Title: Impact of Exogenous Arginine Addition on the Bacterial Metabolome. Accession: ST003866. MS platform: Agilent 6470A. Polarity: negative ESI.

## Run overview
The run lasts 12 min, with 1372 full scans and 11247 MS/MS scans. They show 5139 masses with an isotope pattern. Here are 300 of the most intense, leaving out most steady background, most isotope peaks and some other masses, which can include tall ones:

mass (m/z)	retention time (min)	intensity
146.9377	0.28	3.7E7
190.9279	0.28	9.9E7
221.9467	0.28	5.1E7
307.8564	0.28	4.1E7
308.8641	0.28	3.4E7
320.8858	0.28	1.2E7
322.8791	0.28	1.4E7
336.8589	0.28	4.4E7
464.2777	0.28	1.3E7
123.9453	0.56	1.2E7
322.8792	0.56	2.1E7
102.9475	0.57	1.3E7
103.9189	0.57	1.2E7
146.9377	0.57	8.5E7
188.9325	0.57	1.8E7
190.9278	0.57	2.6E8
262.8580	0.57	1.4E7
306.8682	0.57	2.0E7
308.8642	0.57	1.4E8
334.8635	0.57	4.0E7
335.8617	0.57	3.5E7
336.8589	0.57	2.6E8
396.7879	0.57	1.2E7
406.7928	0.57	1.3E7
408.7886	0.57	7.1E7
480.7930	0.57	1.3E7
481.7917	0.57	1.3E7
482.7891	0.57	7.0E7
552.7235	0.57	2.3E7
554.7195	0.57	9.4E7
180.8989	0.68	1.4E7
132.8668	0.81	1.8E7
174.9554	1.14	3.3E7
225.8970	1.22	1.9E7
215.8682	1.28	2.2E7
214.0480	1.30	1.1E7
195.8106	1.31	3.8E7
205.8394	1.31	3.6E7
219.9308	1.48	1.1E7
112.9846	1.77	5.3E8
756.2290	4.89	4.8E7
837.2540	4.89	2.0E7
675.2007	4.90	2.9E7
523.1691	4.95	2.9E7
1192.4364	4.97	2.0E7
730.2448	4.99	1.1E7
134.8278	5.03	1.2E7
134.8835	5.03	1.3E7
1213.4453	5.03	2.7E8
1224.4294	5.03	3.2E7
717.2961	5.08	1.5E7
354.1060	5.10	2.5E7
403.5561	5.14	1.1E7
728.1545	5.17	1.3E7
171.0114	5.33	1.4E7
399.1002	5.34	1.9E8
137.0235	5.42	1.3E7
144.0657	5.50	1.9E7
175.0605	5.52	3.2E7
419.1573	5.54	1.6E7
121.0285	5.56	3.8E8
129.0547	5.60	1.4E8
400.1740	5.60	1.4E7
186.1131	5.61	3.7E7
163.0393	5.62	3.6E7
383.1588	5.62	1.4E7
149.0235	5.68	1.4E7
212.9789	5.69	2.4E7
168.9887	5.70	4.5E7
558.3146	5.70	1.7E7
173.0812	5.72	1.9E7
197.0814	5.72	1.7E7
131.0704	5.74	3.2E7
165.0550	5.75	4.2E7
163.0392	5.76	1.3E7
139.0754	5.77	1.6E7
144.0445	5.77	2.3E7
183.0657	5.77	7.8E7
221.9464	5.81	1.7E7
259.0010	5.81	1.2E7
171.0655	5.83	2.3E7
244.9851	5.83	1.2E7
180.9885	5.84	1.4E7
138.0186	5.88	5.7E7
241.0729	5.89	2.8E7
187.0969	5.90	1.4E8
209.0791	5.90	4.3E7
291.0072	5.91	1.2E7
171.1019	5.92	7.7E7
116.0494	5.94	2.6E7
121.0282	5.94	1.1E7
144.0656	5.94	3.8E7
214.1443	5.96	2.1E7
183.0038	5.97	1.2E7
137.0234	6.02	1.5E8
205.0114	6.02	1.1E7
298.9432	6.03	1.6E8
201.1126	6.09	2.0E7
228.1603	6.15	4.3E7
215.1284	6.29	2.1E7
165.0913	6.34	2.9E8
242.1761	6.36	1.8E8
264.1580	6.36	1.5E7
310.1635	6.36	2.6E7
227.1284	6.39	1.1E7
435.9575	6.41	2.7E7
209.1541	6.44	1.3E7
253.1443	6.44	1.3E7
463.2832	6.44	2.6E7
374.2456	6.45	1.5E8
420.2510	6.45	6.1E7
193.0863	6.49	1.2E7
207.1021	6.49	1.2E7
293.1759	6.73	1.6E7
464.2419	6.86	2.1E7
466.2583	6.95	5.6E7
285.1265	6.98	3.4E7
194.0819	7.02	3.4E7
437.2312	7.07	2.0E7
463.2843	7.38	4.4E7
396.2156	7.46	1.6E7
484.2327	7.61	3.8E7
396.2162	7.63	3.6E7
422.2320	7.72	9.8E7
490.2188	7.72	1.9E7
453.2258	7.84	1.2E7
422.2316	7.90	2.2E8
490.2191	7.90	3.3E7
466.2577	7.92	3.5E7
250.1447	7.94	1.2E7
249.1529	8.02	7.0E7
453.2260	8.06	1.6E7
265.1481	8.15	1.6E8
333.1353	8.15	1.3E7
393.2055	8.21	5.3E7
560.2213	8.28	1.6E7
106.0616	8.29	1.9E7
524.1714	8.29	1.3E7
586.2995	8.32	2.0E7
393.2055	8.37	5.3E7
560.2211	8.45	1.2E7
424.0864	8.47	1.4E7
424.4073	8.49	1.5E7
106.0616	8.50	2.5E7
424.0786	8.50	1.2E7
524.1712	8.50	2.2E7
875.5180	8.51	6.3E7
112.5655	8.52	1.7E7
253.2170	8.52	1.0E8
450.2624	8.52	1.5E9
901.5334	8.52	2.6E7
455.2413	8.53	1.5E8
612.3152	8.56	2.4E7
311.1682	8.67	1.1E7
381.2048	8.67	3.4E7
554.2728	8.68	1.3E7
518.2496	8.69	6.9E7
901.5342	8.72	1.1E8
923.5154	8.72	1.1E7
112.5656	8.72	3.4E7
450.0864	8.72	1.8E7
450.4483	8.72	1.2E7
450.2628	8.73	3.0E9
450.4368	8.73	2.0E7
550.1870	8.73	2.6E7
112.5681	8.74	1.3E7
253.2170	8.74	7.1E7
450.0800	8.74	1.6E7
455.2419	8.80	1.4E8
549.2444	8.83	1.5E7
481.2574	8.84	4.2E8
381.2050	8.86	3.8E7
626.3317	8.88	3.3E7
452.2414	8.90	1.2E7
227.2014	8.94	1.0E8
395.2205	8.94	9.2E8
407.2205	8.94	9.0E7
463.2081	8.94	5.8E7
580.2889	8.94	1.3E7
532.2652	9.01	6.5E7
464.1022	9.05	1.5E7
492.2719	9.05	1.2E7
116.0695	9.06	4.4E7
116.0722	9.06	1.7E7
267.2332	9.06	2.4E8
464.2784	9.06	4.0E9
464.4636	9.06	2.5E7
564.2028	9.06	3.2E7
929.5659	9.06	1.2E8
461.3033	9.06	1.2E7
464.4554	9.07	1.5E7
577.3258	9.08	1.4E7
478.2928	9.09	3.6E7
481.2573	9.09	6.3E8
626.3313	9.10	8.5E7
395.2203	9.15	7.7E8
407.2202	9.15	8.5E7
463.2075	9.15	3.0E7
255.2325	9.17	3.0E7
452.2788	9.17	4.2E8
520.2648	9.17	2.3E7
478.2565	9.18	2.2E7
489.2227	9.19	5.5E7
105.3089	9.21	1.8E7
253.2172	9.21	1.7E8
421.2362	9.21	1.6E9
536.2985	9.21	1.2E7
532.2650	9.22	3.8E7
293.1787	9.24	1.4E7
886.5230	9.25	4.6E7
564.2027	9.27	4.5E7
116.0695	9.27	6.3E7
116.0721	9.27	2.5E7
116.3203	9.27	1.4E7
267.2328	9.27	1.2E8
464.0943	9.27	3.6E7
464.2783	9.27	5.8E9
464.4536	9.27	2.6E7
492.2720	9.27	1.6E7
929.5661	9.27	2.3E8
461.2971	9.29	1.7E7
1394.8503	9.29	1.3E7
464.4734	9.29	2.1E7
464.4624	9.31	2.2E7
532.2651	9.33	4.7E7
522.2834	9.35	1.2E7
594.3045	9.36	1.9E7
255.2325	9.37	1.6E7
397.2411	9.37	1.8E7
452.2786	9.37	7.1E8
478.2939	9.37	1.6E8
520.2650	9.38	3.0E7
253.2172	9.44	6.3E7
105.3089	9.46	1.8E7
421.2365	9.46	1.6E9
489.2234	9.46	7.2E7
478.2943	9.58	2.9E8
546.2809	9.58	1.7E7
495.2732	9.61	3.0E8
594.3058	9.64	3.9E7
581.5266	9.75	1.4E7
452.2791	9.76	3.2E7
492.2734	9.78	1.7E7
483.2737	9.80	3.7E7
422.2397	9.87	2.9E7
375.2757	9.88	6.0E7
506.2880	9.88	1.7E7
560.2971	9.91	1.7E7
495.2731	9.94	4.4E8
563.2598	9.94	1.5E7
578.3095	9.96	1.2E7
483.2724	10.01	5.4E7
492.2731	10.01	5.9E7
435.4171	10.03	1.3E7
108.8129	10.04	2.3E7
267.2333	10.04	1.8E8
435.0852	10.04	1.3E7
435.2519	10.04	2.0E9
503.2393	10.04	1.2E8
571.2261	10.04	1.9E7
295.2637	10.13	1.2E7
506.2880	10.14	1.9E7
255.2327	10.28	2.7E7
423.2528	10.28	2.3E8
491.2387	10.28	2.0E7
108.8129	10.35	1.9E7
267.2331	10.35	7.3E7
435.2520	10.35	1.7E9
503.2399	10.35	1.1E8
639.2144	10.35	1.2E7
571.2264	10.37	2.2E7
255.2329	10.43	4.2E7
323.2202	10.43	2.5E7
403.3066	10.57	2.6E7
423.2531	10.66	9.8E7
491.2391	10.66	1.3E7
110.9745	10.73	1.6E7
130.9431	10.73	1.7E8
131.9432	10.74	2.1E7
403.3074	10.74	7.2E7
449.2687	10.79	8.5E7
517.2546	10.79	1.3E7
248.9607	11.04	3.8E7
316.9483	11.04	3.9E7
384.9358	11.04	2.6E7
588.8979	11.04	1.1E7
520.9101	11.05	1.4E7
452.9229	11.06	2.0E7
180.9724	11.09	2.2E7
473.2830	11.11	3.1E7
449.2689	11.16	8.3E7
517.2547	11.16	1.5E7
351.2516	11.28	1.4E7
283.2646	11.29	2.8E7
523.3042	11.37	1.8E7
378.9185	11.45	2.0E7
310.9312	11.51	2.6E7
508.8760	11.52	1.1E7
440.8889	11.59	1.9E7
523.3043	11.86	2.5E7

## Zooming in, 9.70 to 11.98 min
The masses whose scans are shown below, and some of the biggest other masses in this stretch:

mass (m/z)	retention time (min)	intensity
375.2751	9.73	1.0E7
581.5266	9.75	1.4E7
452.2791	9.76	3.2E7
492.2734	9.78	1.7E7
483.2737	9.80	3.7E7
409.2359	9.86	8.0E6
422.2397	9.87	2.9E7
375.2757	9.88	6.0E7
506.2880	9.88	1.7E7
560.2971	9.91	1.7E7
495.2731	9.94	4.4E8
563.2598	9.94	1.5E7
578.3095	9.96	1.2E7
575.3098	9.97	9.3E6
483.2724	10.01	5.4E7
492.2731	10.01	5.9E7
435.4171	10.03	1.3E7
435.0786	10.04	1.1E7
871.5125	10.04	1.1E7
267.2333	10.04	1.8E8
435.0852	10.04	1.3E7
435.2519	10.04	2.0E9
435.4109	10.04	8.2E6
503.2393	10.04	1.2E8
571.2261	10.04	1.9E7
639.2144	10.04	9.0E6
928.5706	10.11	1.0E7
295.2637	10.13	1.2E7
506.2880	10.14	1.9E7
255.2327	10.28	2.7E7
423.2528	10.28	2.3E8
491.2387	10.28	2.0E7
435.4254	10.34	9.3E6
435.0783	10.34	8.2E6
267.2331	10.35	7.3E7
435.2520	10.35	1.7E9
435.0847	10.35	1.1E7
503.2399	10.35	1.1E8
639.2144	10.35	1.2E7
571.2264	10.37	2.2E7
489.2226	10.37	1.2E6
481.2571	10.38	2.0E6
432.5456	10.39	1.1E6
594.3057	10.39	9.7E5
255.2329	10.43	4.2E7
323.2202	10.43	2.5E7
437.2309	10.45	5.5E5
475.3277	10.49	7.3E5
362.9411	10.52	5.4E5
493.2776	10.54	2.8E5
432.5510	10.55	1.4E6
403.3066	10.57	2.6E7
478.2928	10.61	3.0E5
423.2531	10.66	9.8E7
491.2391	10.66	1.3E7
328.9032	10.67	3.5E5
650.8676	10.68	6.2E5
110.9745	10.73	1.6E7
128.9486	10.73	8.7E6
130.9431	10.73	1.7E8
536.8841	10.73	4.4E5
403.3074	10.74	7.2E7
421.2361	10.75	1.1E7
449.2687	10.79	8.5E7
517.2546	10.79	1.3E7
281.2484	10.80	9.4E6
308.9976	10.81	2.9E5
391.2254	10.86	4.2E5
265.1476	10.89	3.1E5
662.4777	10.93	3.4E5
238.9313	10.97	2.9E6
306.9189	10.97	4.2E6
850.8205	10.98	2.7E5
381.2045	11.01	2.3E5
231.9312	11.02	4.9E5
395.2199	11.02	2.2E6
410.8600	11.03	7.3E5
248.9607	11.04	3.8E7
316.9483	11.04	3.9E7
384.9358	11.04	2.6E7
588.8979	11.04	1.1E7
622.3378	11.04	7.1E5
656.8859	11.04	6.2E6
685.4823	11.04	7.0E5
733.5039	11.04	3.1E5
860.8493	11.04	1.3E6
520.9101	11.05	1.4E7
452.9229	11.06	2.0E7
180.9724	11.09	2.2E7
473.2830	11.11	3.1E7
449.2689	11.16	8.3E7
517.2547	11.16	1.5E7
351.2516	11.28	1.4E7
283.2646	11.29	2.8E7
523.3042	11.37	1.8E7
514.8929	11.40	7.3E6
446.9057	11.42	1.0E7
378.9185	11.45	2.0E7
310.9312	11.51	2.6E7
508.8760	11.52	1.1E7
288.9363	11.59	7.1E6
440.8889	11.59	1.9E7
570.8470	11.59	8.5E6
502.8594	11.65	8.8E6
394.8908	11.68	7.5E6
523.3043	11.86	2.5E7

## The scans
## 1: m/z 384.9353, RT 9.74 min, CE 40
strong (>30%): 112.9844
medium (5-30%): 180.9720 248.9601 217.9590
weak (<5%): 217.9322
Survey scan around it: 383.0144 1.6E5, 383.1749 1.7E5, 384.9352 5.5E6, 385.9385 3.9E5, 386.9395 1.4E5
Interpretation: Reads as salt cluster ion (C6O6F9Na2-). (p = 0.96)

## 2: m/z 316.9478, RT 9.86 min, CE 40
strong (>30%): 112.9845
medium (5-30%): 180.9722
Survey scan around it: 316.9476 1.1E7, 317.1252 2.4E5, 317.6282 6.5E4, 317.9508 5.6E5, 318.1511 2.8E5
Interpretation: Reads as salt cluster ion (C5HO6F6Na2-). (p = 0.95)

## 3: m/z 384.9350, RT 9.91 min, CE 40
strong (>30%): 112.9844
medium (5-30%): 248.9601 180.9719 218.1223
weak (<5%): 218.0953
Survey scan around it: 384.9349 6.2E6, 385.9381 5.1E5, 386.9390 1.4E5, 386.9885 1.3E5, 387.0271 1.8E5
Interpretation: Reads as salt cluster ion (C6O6F9Na2-). (p = 0.96)

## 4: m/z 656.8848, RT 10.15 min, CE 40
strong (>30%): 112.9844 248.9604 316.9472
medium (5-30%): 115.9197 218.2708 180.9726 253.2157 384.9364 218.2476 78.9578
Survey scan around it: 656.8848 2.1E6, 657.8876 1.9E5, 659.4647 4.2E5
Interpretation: Likely inorganic or metal-containing ion. (p = 0.80)

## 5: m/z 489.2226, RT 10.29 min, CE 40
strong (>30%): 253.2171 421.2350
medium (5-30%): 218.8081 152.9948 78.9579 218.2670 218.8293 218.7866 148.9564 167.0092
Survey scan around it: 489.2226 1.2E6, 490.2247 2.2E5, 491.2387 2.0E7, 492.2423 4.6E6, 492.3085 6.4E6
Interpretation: Likely formula C20H39O7P ([M-H+HCOONa]-, ion C21H39NaO9P-). This ion alone may not settle the call. (p = 0.76).
Peak assignments:
- m/z 421.2350 C20H38O7P- (CHNaO2 lost)
- m/z 253.2171 C16H29O2-
- m/z 78.9579 O3P-

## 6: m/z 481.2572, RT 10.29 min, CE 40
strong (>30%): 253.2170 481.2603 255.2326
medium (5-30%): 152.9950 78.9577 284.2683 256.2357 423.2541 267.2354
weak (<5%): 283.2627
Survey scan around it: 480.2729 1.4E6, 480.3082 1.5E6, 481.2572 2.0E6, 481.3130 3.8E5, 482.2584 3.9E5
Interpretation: No confident formula. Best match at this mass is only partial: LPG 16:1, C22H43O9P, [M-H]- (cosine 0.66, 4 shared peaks).

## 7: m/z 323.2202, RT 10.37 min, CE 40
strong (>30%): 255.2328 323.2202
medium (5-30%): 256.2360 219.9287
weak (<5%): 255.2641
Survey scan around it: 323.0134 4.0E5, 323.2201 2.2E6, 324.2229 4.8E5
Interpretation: The ion is C17H32NaO4-. (p = 0.94). Class: Fatty Acyls. This ion alone may not settle the call.
Peak assignments:
- m/z 323.2202 C17H32NaO4- precursor
- m/z 255.2328 C16H31O2- (CHNaO2 lost)

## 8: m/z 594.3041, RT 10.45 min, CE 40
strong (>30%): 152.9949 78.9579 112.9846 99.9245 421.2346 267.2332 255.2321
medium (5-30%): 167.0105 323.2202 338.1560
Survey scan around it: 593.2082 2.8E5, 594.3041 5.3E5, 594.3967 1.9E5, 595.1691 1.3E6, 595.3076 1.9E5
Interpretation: Likely formula C27H50NO11P ([M-H]-, ion C27H49NO11P-). (p = 0.88). Class: Glycerophospholipids.
Peak assignments:
- m/z 421.2346 C20H38O7P-
- m/z 323.2202 C19H31O4-
- m/z 255.2321 C16H31O2-
- m/z 167.0105 C4H8O5P-
- m/z 152.9949 C3H6O5P-
- m/z 78.9579 O3P-

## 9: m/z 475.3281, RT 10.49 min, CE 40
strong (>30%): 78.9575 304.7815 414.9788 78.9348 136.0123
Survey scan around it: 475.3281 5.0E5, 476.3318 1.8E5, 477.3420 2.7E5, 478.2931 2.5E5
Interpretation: Tentative composition C25H47O8-. Much of the strong signal is not assigned to this ion.

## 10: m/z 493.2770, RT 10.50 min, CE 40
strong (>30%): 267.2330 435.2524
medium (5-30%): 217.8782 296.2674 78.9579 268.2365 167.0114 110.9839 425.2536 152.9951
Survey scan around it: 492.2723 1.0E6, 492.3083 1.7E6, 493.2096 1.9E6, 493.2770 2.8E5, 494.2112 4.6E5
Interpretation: The ion is C23H43NO8P-. What was isolated is the M+1 isotope of that ion. The spectrum may be mixed.

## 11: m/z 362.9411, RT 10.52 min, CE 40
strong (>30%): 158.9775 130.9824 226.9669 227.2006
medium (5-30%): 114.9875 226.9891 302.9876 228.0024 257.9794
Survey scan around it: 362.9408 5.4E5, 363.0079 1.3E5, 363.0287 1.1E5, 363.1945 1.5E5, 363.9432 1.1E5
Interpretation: Likely inorganic or metal-containing ion. (p = 0.80)

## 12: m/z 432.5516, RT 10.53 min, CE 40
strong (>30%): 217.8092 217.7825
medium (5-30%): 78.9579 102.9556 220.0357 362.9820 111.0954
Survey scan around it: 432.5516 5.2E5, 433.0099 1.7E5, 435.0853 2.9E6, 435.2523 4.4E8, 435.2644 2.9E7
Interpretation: Likely inorganic or metal-containing ion. (p = 0.65)

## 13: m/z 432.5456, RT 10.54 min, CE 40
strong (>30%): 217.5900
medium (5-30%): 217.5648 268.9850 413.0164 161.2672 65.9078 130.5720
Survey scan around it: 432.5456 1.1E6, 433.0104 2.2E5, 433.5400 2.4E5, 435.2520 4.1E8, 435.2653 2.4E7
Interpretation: Likely inorganic or metal-containing ion. This scan alone may not settle the call. (p = 0.70)

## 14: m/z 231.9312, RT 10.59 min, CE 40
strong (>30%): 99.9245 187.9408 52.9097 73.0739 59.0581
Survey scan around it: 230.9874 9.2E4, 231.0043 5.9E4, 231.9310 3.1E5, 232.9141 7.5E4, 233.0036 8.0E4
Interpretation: Likely inorganic or metal-containing ion. (p = 0.65)

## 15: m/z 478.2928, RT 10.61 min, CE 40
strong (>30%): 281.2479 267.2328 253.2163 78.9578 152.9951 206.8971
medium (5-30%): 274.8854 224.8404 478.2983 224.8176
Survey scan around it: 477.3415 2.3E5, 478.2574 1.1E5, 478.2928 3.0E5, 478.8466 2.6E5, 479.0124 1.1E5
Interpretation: A weak lead: LPE 18:1, C23H46NO7P, [M-H]-. (p = 0.51) The spectrum may be mixed.
Peak assignments:
- m/z 281.2479 C18H33O2-
- m/z 267.2328 C17H31O2-
- m/z 253.2163 C16H29O2-
- m/z 152.9951 C3H6O5P-
- m/z 78.9578 O3P-

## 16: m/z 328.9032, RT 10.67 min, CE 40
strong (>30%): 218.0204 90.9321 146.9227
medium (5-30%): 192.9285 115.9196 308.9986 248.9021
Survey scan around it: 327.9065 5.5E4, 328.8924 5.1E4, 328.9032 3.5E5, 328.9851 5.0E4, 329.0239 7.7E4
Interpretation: Likely inorganic or metal-containing ion. (p = 0.65)

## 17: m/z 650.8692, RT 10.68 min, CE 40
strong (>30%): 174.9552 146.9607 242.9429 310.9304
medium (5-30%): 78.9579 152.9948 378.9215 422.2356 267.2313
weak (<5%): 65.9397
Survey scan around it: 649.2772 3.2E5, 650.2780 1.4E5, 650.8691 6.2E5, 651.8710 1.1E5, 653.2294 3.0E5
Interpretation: Likely inorganic or metal-containing ion. (p = 0.80)

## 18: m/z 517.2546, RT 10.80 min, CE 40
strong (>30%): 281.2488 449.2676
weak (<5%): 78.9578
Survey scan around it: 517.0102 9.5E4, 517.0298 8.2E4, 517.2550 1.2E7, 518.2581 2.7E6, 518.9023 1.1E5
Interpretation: The ion is C23H43NaO9P-. This ion alone may not settle the call.

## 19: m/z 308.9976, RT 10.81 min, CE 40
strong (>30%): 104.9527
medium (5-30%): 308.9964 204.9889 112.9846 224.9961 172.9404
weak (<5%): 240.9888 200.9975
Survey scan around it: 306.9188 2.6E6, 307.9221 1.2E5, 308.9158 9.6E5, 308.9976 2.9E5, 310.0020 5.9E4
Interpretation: Likely inorganic or metal-containing ion. (p = 0.80) The spectrum may be mixed.

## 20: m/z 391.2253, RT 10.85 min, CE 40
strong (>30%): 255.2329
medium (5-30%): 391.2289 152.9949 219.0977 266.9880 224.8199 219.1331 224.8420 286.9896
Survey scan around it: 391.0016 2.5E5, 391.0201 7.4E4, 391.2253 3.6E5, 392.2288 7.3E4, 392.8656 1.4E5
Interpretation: Tentative composition C19H36O6P-. This scan alone may not settle the call. The spectrum may be mixed.

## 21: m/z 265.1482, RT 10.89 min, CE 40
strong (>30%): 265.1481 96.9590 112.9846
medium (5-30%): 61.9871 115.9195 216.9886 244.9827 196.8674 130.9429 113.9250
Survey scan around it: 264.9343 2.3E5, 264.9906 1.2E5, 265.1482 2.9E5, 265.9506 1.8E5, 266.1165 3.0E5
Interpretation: The ion is C12H25O4S-. This scan alone may not settle the call. The spectrum may be mixed.

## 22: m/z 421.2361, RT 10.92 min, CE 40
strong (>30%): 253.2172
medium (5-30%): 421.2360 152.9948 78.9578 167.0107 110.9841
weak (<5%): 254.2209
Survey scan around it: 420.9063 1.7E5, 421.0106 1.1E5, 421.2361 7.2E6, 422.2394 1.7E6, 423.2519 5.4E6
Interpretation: Likely formula C20H39O7P ([M-H]-, ion C20H38O7P-).

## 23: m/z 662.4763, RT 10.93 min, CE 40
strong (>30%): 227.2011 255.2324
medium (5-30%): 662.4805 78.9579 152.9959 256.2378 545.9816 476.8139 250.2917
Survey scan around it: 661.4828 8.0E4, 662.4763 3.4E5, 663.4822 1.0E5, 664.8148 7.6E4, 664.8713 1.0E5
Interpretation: Likely formula C35H70NO8P ([M-H]-, ion C35H69NO8P-). (p = 0.97). Class: Glycerophospholipids.
Peak assignments:
- m/z 255.2324 C16H31O2-
- m/z 227.2011 C14H27O2-
- m/z 78.9579 O3P-

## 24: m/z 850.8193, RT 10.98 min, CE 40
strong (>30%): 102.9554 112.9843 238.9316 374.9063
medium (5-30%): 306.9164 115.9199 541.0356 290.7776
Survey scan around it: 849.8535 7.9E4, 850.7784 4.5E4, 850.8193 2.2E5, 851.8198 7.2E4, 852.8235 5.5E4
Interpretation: Reads as salt cluster ion (C12H12O24ClNa12-). (p = 0.80)

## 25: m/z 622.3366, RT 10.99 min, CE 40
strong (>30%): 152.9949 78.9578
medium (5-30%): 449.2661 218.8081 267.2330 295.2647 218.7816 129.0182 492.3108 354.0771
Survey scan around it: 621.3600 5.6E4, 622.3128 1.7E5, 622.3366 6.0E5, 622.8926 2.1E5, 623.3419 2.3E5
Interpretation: Likely formula C29H54NO11P ([M-H]-, ion C29H53NO11P-). (p = 0.76).
Peak assignments:
- m/z 449.2661 C22H42O7P-
- m/z 152.9949 C3H6O5P-
- m/z 129.0182 C5H5O4-
- m/z 78.9578 O3P-

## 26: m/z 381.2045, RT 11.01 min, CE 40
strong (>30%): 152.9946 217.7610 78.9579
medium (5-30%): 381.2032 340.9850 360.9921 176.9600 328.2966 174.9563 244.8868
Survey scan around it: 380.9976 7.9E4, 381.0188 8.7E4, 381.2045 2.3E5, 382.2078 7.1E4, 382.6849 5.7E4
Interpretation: A weak lead: LPA 14:0, C17H35O7P, [M-H]-. This scan alone may not settle the call. (p = 0.69).
Peak assignments:
- m/z 381.2032 C17H34O7P- precursor
- m/z 152.9946 C3H6O5P-
- m/z 78.9579 O3P-

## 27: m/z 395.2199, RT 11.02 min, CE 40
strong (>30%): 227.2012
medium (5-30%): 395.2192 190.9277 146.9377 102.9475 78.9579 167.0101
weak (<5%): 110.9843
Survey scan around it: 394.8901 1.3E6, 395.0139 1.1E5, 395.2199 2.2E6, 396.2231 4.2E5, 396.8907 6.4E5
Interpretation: The ion is C18H36O7P-. This ion alone may not settle the call. (p = 0.95).
Peak assignments:
- m/z 395.2192 C18H36O7P- precursor
- m/z 227.2012 C14H27O2-
- m/z 167.0101 C4H8O5P-
- m/z 110.9843 CH4O4P-
- m/z 78.9579 O3P-

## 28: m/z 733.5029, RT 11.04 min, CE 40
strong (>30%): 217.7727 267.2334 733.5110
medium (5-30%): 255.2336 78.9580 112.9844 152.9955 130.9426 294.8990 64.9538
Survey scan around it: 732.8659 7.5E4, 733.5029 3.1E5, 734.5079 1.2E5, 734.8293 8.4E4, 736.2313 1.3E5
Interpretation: The fragments point to phosphatidylglycerol (or its isomer BMP): PG 16:0_17:1, C39H75O10P, [M-H]-. Chain lengths come from the fragments; sn-positions and double-bond positions are open.
Peak assignments:
- m/z 152.9955 C3H6O5P-
- m/z 78.9580 O3P-

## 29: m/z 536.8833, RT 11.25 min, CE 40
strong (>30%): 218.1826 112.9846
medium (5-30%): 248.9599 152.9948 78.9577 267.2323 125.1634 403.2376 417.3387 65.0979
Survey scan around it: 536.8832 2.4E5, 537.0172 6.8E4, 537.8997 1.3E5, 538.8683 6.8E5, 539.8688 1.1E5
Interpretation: Likely inorganic or metal-containing ion. This scan alone may not settle the call. (p = 0.78)

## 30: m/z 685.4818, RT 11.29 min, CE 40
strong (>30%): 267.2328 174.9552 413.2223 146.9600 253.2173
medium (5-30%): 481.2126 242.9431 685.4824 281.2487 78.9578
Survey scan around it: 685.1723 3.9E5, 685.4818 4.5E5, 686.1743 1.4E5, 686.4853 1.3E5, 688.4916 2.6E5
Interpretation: Likely formula C38H71O8P ([M-H]-, ion C38H70O8P-). Much of the strong signal is not assigned to this ion. The spectrum may be mixed.

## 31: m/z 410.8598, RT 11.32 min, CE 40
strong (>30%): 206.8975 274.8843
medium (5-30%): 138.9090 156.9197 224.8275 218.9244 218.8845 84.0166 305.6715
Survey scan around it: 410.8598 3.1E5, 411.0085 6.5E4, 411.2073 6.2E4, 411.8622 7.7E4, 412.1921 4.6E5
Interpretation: Likely inorganic or metal-containing ion. (p = 0.80) The spectrum may be mixed.

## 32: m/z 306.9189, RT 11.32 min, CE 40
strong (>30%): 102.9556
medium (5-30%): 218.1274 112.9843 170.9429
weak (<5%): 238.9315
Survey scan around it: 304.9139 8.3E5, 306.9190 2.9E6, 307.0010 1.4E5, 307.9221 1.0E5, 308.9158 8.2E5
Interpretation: Likely inorganic or metal-containing ion. (p = 0.80)

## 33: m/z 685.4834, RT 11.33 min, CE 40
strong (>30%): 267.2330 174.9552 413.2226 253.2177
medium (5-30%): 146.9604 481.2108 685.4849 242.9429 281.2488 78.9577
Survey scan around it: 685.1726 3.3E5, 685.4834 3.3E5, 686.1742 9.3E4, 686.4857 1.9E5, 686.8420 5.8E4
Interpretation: The ion is C38H70O8P-. The spectrum may be mixed.

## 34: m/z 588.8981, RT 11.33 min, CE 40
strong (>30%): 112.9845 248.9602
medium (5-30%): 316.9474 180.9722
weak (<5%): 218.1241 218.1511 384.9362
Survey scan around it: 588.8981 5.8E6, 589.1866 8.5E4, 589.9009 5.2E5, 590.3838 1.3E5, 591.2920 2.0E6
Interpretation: Likely inorganic or metal-containing ion. (p = 0.80)

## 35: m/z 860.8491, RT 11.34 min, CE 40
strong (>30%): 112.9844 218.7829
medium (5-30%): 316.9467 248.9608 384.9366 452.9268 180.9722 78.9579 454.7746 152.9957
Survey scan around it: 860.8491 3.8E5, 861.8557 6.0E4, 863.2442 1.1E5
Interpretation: Reads as salt cluster ion (C13H9O22F6Na10-). (p = 0.63)

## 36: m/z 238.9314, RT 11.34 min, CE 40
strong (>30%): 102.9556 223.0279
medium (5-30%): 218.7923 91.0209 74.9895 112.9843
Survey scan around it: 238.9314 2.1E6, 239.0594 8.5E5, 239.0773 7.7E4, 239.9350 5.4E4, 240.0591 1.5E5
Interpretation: Reads as salt cluster ion (C3H3O6ClNa3-). (p = 0.93)

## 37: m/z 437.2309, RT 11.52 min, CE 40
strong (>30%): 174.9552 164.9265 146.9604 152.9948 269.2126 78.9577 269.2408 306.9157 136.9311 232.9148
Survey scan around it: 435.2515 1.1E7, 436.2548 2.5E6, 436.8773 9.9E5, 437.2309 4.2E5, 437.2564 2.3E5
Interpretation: The ion is C20H38O8P-. This ion alone may not settle the call. Much of the strong signal is not assigned to this ion. The spectrum may be mixed.

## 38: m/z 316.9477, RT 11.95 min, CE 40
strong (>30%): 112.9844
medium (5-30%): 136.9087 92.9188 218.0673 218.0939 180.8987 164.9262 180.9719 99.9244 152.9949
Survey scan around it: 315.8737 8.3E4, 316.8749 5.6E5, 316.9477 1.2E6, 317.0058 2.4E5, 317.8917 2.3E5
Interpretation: Likely inorganic or metal-containing ion. (p = 0.80)

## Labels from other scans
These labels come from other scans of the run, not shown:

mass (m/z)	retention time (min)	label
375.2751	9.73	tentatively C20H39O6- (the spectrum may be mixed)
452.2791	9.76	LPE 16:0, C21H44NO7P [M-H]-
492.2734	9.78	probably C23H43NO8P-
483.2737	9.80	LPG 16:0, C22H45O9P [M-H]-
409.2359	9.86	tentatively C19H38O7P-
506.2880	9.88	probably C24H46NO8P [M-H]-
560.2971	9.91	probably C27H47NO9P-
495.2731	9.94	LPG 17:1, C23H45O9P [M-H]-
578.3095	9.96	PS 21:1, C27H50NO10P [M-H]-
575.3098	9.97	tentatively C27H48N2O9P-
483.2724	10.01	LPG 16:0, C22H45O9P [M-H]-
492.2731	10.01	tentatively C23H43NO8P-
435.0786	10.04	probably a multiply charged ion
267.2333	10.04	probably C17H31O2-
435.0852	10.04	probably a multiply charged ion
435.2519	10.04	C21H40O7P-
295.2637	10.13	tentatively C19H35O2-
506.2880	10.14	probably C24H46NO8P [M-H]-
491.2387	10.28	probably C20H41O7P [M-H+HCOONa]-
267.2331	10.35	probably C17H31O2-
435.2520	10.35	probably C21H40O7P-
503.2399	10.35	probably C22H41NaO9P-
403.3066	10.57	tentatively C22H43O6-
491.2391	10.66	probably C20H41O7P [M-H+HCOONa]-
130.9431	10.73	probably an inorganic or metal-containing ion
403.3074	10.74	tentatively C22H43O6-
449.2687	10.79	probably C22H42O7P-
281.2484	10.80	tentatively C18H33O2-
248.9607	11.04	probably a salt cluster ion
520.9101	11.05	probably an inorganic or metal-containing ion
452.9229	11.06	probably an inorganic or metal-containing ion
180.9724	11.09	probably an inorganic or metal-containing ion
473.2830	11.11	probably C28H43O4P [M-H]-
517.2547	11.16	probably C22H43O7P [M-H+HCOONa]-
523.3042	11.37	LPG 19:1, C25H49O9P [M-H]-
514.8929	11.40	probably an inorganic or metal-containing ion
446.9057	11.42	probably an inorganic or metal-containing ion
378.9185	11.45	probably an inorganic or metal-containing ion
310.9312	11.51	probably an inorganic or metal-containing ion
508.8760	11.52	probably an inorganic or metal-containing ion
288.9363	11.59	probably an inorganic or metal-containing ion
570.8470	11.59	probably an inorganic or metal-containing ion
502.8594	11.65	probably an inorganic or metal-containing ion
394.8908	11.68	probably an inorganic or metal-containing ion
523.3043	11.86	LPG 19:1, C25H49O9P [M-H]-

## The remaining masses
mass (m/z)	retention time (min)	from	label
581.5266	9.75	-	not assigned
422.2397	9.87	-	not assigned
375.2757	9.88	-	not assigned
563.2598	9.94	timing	probably [M-H+HCOONa]- of the molecule that gives 495.2731 (LPG 17:1)
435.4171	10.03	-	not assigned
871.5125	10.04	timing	probably [2M-H]- of the molecule that gives 435.2519 (C21H41O7P)
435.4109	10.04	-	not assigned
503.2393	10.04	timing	probably [M-H+HCOONa]- of the molecule that gives 435.2519 (C21H41O7P)
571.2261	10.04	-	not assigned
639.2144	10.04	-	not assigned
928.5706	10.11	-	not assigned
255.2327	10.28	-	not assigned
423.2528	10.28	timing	probably [M-H]- of the molecule that gives 491.2387 (C20H41O7P)
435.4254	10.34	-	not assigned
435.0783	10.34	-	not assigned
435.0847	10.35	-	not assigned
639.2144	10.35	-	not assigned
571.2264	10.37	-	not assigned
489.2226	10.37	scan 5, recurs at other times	probably C20H39O7P [M-H+HCOONa]- (perhaps background, or a peak's tail)
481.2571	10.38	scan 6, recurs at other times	not assigned (perhaps background, or a peak's tail)
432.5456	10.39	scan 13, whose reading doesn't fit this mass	not assigned
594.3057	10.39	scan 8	probably C27H50NO11P [M-H]-
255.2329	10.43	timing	probably an in-source fragment of the molecule that gives 323.2202 (C17H32NaO4-)
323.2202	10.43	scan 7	probably C17H32NaO4-
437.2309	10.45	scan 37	probably C20H38O8P- (the spectrum may be mixed)
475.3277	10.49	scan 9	tentatively C25H47O8- (the spectrum may be mixed)
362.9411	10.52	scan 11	probably an inorganic or metal-containing ion
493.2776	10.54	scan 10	perhaps an isotope peak of C23H43NO8P-
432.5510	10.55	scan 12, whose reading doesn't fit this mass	not assigned
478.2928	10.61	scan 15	tentatively LPE 18:1, C23H46NO7P [M-H]- (the spectrum may be mixed)
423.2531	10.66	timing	probably [M-H]- of the molecule that gives 491.2391 (C20H41O7P)
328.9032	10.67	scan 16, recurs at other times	probably an inorganic or metal-containing ion (perhaps background, or a peak's tail)
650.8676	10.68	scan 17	probably an inorganic or metal-containing ion
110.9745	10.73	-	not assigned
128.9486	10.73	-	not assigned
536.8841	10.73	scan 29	probably an inorganic or metal-containing ion
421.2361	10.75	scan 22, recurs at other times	probably C20H39O7P [M-H]- (perhaps background, or a peak's tail)
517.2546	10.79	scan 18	probably C23H43NaO9P-
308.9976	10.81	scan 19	probably an inorganic or metal-containing ion
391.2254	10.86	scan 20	tentatively C19H36O6P- (the spectrum may be mixed)
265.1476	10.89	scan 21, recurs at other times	probably C12H25O4S- (the spectrum may be mixed) (perhaps background, or a peak's tail)
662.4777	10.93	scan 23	probably C35H70NO8P [M-H]-
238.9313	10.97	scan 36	probably a salt cluster ion
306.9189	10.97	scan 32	probably an inorganic or metal-containing ion
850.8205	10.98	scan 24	probably a salt cluster ion
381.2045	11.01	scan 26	tentatively LPA 14:0, C17H35O7P [M-H]-
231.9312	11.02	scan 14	probably an inorganic or metal-containing ion
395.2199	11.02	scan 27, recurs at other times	probably C18H36O7P- (perhaps background, or a peak's tail)
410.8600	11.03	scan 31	probably an inorganic or metal-containing ion
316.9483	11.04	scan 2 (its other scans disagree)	probably a salt cluster ion
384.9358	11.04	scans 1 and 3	probably a salt cluster ion
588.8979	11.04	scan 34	probably an inorganic or metal-containing ion
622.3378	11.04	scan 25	probably C29H54NO11P [M-H]-
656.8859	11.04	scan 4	probably an inorganic or metal-containing ion
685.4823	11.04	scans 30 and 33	probably C38H71O8P [M-H]- (the spectrum may be mixed)
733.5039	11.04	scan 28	PG 16:0_17:1 or its isomer BMP, C39H75O10P [M-H]-
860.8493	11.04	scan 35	probably a salt cluster ion
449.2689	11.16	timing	probably [M-H]- of the molecule that gives 517.2547 (C22H43O7P)
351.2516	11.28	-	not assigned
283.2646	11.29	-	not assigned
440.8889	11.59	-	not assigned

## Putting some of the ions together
- At 9.94 min, 2 masses probably come from one molecule, LPG 17:1 (C23H45O9P): 495.2731 [M-H]- and 563.2598 [M-H+HCOONa]-.
- At 10.04 min, 3 masses probably come from one molecule, C21H41O7P: 435.2519 [M-H]-, 503.2393 [M-H+HCOONa]- and 871.5125 [2M-H]-.
- At 10.28 min, 2 masses probably come from one molecule, C20H41O7P: 491.2387 [M-H+HCOONa]- and 423.2528 [M-H]-.
- At 10.66 min, 2 masses probably come from one molecule, C20H41O7P: 491.2391 [M-H+HCOONa]- and 423.2531 [M-H]-.
- At 11.16 min, 2 masses probably come from one molecule, C22H43O7P: 517.2547 [M-H+HCOONa]- and 449.2689 [M-H]-.